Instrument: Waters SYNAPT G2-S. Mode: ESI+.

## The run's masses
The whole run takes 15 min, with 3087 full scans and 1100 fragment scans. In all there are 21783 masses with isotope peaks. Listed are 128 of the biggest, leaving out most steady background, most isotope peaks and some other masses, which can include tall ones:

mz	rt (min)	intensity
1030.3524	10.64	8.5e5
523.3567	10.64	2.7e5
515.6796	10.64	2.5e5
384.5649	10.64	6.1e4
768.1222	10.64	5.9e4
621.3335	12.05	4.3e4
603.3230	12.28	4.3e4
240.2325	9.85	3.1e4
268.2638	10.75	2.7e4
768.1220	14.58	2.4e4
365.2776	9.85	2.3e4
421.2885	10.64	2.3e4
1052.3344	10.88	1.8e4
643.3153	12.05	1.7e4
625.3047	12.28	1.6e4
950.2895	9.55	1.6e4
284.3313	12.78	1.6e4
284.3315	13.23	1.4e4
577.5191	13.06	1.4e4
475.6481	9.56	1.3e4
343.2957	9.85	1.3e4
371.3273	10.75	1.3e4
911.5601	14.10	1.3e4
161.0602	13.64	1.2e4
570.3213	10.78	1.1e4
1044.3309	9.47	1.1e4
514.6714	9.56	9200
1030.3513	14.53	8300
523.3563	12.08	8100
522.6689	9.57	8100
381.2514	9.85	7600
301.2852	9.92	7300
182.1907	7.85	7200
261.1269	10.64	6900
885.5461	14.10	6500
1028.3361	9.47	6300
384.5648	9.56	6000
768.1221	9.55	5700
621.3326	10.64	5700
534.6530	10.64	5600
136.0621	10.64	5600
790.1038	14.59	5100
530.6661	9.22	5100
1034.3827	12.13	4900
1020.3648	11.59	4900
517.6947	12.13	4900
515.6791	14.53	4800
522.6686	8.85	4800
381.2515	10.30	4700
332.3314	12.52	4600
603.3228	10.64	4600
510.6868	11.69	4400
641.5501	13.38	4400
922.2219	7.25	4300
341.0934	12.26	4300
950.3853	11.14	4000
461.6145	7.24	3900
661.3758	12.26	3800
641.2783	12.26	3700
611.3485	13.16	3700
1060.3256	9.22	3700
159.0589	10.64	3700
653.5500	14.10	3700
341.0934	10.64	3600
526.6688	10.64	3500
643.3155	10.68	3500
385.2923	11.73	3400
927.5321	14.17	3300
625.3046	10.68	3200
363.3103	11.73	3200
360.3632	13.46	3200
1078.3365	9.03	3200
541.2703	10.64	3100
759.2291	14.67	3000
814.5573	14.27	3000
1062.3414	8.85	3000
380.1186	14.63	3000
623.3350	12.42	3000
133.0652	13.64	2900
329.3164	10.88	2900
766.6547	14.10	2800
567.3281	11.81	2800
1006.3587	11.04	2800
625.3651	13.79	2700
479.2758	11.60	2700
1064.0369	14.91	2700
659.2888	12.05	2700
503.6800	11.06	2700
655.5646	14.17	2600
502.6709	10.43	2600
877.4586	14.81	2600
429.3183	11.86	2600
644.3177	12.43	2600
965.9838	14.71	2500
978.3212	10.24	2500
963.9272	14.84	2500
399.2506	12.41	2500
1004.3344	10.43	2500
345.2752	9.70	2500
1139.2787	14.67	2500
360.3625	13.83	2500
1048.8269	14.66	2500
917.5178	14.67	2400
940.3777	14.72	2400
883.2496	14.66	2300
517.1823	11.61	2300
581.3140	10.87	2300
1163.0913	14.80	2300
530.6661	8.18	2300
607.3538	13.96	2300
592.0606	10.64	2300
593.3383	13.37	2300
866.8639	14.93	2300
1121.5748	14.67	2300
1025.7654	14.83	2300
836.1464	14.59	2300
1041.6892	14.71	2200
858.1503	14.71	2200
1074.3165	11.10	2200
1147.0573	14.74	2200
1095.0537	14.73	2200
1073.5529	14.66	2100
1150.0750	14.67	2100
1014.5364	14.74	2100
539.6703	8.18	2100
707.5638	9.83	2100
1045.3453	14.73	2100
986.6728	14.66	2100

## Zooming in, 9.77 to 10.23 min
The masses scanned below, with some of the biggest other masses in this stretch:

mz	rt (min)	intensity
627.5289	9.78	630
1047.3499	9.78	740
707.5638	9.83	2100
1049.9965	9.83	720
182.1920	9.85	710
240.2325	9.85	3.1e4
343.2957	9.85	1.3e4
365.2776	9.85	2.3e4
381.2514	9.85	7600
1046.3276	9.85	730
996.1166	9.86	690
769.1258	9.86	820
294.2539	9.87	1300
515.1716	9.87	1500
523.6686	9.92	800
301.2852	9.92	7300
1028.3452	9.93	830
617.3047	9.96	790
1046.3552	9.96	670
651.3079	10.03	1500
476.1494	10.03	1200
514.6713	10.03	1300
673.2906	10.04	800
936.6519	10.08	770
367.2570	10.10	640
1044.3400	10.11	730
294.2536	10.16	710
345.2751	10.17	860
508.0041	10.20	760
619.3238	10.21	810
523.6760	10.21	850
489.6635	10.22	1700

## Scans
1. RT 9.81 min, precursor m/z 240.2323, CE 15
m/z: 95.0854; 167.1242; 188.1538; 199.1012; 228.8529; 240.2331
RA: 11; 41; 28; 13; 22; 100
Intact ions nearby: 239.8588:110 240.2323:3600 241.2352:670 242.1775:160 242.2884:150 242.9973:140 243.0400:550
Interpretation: The ion is C15H30NO+. Possibly formed in the source.

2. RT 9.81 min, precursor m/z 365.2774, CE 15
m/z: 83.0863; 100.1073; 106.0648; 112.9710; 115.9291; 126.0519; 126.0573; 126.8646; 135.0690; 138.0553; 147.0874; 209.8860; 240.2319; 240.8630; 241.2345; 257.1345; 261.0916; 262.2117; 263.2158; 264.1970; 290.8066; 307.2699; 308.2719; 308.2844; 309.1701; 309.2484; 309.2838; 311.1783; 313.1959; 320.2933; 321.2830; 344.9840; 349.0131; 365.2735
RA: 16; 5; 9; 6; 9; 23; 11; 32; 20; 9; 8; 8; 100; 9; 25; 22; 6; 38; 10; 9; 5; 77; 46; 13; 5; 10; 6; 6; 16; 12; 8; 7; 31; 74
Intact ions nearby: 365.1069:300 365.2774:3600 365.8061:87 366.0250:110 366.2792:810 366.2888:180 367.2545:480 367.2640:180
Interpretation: [M+Na]+ of C19H38N2O3: Lauramidopropyl betaine, CCCCCCCCCCCC(=O)NCCC[N+](C)(C)CC(=O)[O-], or an isomer much like it.
Peaks: 83.0863: C6H11+ | 106.0648: C7H8N+ | 126.0519: C4H9NNaO2+ | 138.0553: C7H8NO2+ | 147.0874: C7H12N2Na+ | 240.2319: C15H30NO+ | 262.2117: C15H29NNaO+ | 264.1970: C16H26NO2+ | 309.2484: C16H34N2NaO2+ loss of C3H4O | 309.2838: C17H38N2NaO+ loss of C2O2 | 321.2830: C18H38N2NaO+ loss of CO2 | 365.2735: precursor

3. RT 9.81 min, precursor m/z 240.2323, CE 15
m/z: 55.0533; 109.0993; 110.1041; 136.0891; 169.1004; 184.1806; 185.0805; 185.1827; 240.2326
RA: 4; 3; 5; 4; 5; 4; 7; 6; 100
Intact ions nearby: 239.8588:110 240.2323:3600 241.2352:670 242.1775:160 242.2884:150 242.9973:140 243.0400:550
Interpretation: Comes out with scan 2, whose fragments include this mass, so it may be a piece formed before the scan. From this scan alone: Best ion formula, uncertain: C15H30NO+. Possibly formed in the source.

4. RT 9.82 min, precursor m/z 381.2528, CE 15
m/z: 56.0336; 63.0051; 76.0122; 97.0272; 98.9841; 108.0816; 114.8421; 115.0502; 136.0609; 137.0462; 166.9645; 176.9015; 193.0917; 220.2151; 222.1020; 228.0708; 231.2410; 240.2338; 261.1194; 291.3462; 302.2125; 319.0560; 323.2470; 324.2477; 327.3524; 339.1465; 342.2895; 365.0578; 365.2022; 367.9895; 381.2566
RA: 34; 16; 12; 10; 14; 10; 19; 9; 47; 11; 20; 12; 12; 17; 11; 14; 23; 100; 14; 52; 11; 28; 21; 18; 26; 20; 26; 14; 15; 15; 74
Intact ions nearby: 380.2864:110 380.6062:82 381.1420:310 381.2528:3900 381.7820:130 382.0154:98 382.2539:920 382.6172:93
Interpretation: Elutes with scan 2, and together they fit one molecule, C19H38N2O3, as [M+Na]+ there and [M+K]+ here. Going by this scan only: Neutral losses: C2H8NO4P to 240.2338. No confident formula. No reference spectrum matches.

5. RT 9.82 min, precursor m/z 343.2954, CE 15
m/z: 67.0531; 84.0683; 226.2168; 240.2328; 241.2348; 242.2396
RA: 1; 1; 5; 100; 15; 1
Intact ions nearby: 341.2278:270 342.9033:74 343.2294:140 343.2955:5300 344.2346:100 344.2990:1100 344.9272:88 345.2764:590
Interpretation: Appears at about the same time as scan 2, and the two masses fit one molecule, C19H38N2O3, as [M+Na]+ there and [M+H]+ here. The ion is then C19H39N2O3+.
Peaks: 226.2168: C14H28NO+ | 240.2328: C15H30NO+

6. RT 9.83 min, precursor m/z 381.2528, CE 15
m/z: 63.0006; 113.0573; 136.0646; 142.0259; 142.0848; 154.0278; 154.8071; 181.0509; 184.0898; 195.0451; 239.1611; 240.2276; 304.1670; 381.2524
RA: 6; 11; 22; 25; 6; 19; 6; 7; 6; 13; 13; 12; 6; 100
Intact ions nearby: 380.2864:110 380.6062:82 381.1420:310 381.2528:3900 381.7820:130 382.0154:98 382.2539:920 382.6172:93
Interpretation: Appears at about the same time as scan 2, and together they fit one molecule, C19H38N2O3, as [M+Na]+ there and [M+K]+ here. The ion is then C19H38KN2O3+.

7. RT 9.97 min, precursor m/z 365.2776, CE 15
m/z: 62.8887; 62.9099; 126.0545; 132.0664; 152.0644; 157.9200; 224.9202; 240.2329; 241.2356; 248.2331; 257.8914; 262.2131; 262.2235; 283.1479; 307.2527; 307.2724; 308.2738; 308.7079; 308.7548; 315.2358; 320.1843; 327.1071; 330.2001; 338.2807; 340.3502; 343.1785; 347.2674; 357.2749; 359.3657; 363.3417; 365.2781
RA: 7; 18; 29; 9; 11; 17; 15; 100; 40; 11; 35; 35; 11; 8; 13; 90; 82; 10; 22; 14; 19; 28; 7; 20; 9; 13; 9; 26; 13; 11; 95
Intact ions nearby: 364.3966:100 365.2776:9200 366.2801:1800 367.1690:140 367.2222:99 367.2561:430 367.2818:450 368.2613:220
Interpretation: Best ion formula, uncertain: C19H38N2NaO3+. This scan alone may not settle the call.

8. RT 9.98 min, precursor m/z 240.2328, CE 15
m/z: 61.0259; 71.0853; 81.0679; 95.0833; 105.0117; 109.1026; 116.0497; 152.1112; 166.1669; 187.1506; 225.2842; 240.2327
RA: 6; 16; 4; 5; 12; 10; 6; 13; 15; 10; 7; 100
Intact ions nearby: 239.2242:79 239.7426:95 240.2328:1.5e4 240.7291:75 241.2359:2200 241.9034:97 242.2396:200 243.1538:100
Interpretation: Comes out with scan 2, whose fragments include this mass, so it may be a piece formed before the scan. Going by this scan only: The ion is C15H30NO+. Possibly formed in the source.

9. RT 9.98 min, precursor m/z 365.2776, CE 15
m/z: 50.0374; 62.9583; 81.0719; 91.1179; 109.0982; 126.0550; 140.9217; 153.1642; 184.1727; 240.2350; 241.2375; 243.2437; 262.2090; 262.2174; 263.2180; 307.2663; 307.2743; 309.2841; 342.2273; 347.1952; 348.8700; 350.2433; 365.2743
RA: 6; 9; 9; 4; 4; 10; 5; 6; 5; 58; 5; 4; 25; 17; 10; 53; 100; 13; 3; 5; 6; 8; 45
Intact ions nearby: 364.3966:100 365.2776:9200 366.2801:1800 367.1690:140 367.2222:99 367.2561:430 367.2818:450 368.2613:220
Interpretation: [M+Na]+ of C19H38N2O3: Lauramidopropyl betaine, CCCCCCCCCCCC(=O)NCCC[N+](C)(C)CC(=O)[O-], or an isomer much like it. This scan alone may not settle the call.
Peaks: 126.0550: C6H8NO2+ | 153.1642: C11H21+ | 262.2174: C17H28NO+ | 309.2841: C17H38N2NaO+ loss of C2O2 | 365.2743: precursor

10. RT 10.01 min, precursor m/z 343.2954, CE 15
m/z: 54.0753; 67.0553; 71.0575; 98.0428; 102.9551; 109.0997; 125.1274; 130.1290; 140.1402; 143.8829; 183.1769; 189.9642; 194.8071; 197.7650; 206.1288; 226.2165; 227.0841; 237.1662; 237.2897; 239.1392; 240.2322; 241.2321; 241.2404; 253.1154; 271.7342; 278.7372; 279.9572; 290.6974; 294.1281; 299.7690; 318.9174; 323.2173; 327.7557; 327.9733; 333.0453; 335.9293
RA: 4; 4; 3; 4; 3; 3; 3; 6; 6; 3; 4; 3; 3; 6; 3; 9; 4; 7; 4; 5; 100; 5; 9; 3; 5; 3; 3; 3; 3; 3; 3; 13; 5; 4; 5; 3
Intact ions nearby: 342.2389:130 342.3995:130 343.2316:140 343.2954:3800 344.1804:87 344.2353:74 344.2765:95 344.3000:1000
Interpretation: This mass peaks at the same time as that of scan 2, and together they fit one molecule, C19H38N2O3, as [M+Na]+ there and [M+H]+ here. So this ion is probably C19H39N2O3+.
Peaks: 67.0553: C5H7+ | 226.2165: C14H28NO+ | 240.2322: C15H30NO+

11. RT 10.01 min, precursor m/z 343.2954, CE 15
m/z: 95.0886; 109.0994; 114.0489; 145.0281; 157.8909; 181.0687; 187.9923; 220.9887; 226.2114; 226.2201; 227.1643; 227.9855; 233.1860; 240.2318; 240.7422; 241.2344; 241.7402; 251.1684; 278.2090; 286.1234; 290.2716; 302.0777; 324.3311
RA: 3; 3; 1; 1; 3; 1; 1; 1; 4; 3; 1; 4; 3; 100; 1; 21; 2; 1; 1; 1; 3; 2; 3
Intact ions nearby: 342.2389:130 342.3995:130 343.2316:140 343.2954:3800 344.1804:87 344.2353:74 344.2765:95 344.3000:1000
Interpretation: This mass peaks at the same time as that of scan 2, and the two masses fit one molecule, C19H38N2O3, as [M+Na]+ there and [M+H]+ here. The ion is then C19H39N2O3+.
Peaks: 240.2318: C15H30NO+

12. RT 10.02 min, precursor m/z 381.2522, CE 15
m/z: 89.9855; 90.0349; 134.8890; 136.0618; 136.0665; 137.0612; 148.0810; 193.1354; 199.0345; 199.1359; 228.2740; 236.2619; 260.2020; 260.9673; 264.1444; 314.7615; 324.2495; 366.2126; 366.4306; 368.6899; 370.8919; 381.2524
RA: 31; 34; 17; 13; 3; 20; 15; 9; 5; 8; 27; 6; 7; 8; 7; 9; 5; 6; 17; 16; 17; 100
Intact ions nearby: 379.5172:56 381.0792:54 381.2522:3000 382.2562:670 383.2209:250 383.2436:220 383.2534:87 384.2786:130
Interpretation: This mass peaks at the same time as that of scan 2, and the two masses fit one molecule, C19H38N2O3, as [M+Na]+ there and [M+K]+ here. The ion is then C19H38KN2O3+.

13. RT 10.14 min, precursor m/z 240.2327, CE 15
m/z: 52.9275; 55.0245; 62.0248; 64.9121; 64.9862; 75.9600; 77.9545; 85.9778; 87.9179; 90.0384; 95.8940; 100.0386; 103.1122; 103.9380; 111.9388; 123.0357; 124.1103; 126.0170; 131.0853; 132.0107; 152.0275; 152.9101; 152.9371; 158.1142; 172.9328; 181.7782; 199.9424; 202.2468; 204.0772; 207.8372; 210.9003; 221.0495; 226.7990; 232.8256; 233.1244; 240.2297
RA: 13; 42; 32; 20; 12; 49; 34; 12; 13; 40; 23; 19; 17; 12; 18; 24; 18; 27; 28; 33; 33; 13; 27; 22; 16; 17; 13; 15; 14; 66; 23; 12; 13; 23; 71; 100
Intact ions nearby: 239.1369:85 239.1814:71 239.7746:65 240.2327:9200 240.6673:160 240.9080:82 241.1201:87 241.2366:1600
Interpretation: This mass peaks at the same time as that of scan 2, whose fragments include this mass, so it may be a piece broken off in the ion source. Going by this scan only: The ion is C15H30NO+. This scan alone may not settle the call. Some main peaks are unassigned, so the spectrum may be mixed.

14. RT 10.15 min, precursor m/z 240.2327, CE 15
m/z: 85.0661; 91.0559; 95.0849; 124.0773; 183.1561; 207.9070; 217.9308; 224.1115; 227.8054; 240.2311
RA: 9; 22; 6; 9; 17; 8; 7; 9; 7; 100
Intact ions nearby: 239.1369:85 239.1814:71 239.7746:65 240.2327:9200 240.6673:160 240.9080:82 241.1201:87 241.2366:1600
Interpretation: This mass peaks at the same time as that of scan 2, whose fragments include this mass, so it may be a piece broken off in the ion source. From this scan alone: The ion is C15H30NO+. This scan alone may not settle the call.

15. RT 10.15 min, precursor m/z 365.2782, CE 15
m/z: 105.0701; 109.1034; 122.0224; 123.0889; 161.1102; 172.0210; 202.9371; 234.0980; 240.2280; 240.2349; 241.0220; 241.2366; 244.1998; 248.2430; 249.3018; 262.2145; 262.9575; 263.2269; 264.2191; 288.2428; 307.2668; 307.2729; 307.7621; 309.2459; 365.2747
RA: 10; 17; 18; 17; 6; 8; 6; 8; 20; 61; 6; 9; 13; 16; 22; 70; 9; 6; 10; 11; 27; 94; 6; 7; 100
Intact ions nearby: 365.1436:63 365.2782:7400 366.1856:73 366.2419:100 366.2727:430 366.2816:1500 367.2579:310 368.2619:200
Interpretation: Tentatively Lauramidopropyl betaine, CCCCCCCCCCCC(=O)NCCC[N+](C)(C)CC(=O)[O-] or a related isomer (C19H38N2O3, [M+Na]+). This scan alone may not settle the call.
Peaks: 105.0701: C8H9+ | 123.0889: C5H12N2Na+ | 244.1998: C15H27NNa+ | 365.2747: precursor

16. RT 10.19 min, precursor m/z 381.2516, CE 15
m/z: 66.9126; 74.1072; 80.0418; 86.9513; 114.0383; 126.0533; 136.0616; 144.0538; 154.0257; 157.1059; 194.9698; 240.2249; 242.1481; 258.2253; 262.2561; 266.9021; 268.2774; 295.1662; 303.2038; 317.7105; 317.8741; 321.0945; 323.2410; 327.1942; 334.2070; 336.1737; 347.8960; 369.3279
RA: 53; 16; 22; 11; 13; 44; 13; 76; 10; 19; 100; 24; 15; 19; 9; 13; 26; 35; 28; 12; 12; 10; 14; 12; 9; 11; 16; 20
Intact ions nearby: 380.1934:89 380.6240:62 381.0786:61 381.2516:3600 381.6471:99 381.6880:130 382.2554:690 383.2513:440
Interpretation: This mass peaks at the same time as that of scan 2, and together they fit one molecule, C19H38N2O3, as [M+Na]+ there and [M+K]+ here. That would make the ion C19H38KN2O3+.

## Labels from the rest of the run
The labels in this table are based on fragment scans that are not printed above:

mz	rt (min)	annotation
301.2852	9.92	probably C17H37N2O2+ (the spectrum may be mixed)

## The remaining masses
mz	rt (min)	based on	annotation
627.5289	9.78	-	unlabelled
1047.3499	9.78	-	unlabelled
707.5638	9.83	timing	probably [2M+Na]+ of the molecule that gives 365.2776 (Lauramidopropyl betaine or an isomer), usually a lab contaminant
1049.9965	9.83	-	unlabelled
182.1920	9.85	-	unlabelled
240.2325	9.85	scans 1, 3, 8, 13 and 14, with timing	C15H30NO+, probably an in-source fragment of the molecule that gives 365.2776 (Lauramidopropyl betaine or an isomer), usually a lab contaminant
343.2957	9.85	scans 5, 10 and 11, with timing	probably [M+H]+ of the molecule that gives 365.2776 (Lauramidopropyl betaine or an isomer), usually a lab contaminant
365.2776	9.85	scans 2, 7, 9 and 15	Lauramidopropyl betaine or an isomer, C19H38N2O3 [M+Na]+, usually a lab contaminant
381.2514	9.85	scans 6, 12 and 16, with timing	probably [M+K]+ of the molecule that gives 365.2776 (Lauramidopropyl betaine or an isomer), usually a lab contaminant
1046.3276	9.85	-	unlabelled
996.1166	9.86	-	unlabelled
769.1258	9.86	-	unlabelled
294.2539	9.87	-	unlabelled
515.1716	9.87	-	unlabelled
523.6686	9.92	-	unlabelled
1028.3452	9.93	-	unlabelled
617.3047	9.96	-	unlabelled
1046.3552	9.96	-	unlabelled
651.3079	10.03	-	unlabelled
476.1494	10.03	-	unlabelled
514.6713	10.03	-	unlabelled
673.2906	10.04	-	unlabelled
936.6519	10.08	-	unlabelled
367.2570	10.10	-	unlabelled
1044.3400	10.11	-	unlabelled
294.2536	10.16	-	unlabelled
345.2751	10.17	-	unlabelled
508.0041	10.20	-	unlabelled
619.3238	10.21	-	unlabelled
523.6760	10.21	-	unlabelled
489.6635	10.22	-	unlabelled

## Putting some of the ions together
- At 9.85 min, 5 masses probably come from one molecule, Lauramidopropyl betaine or an isomer (C19H38N2O3), usually a lab contaminant: 365.2776 [M+Na]+, 343.2957 [M+H]+, 381.2514 [M+K]+, 707.5638 [2M+Na]+ and 240.2325 fragment.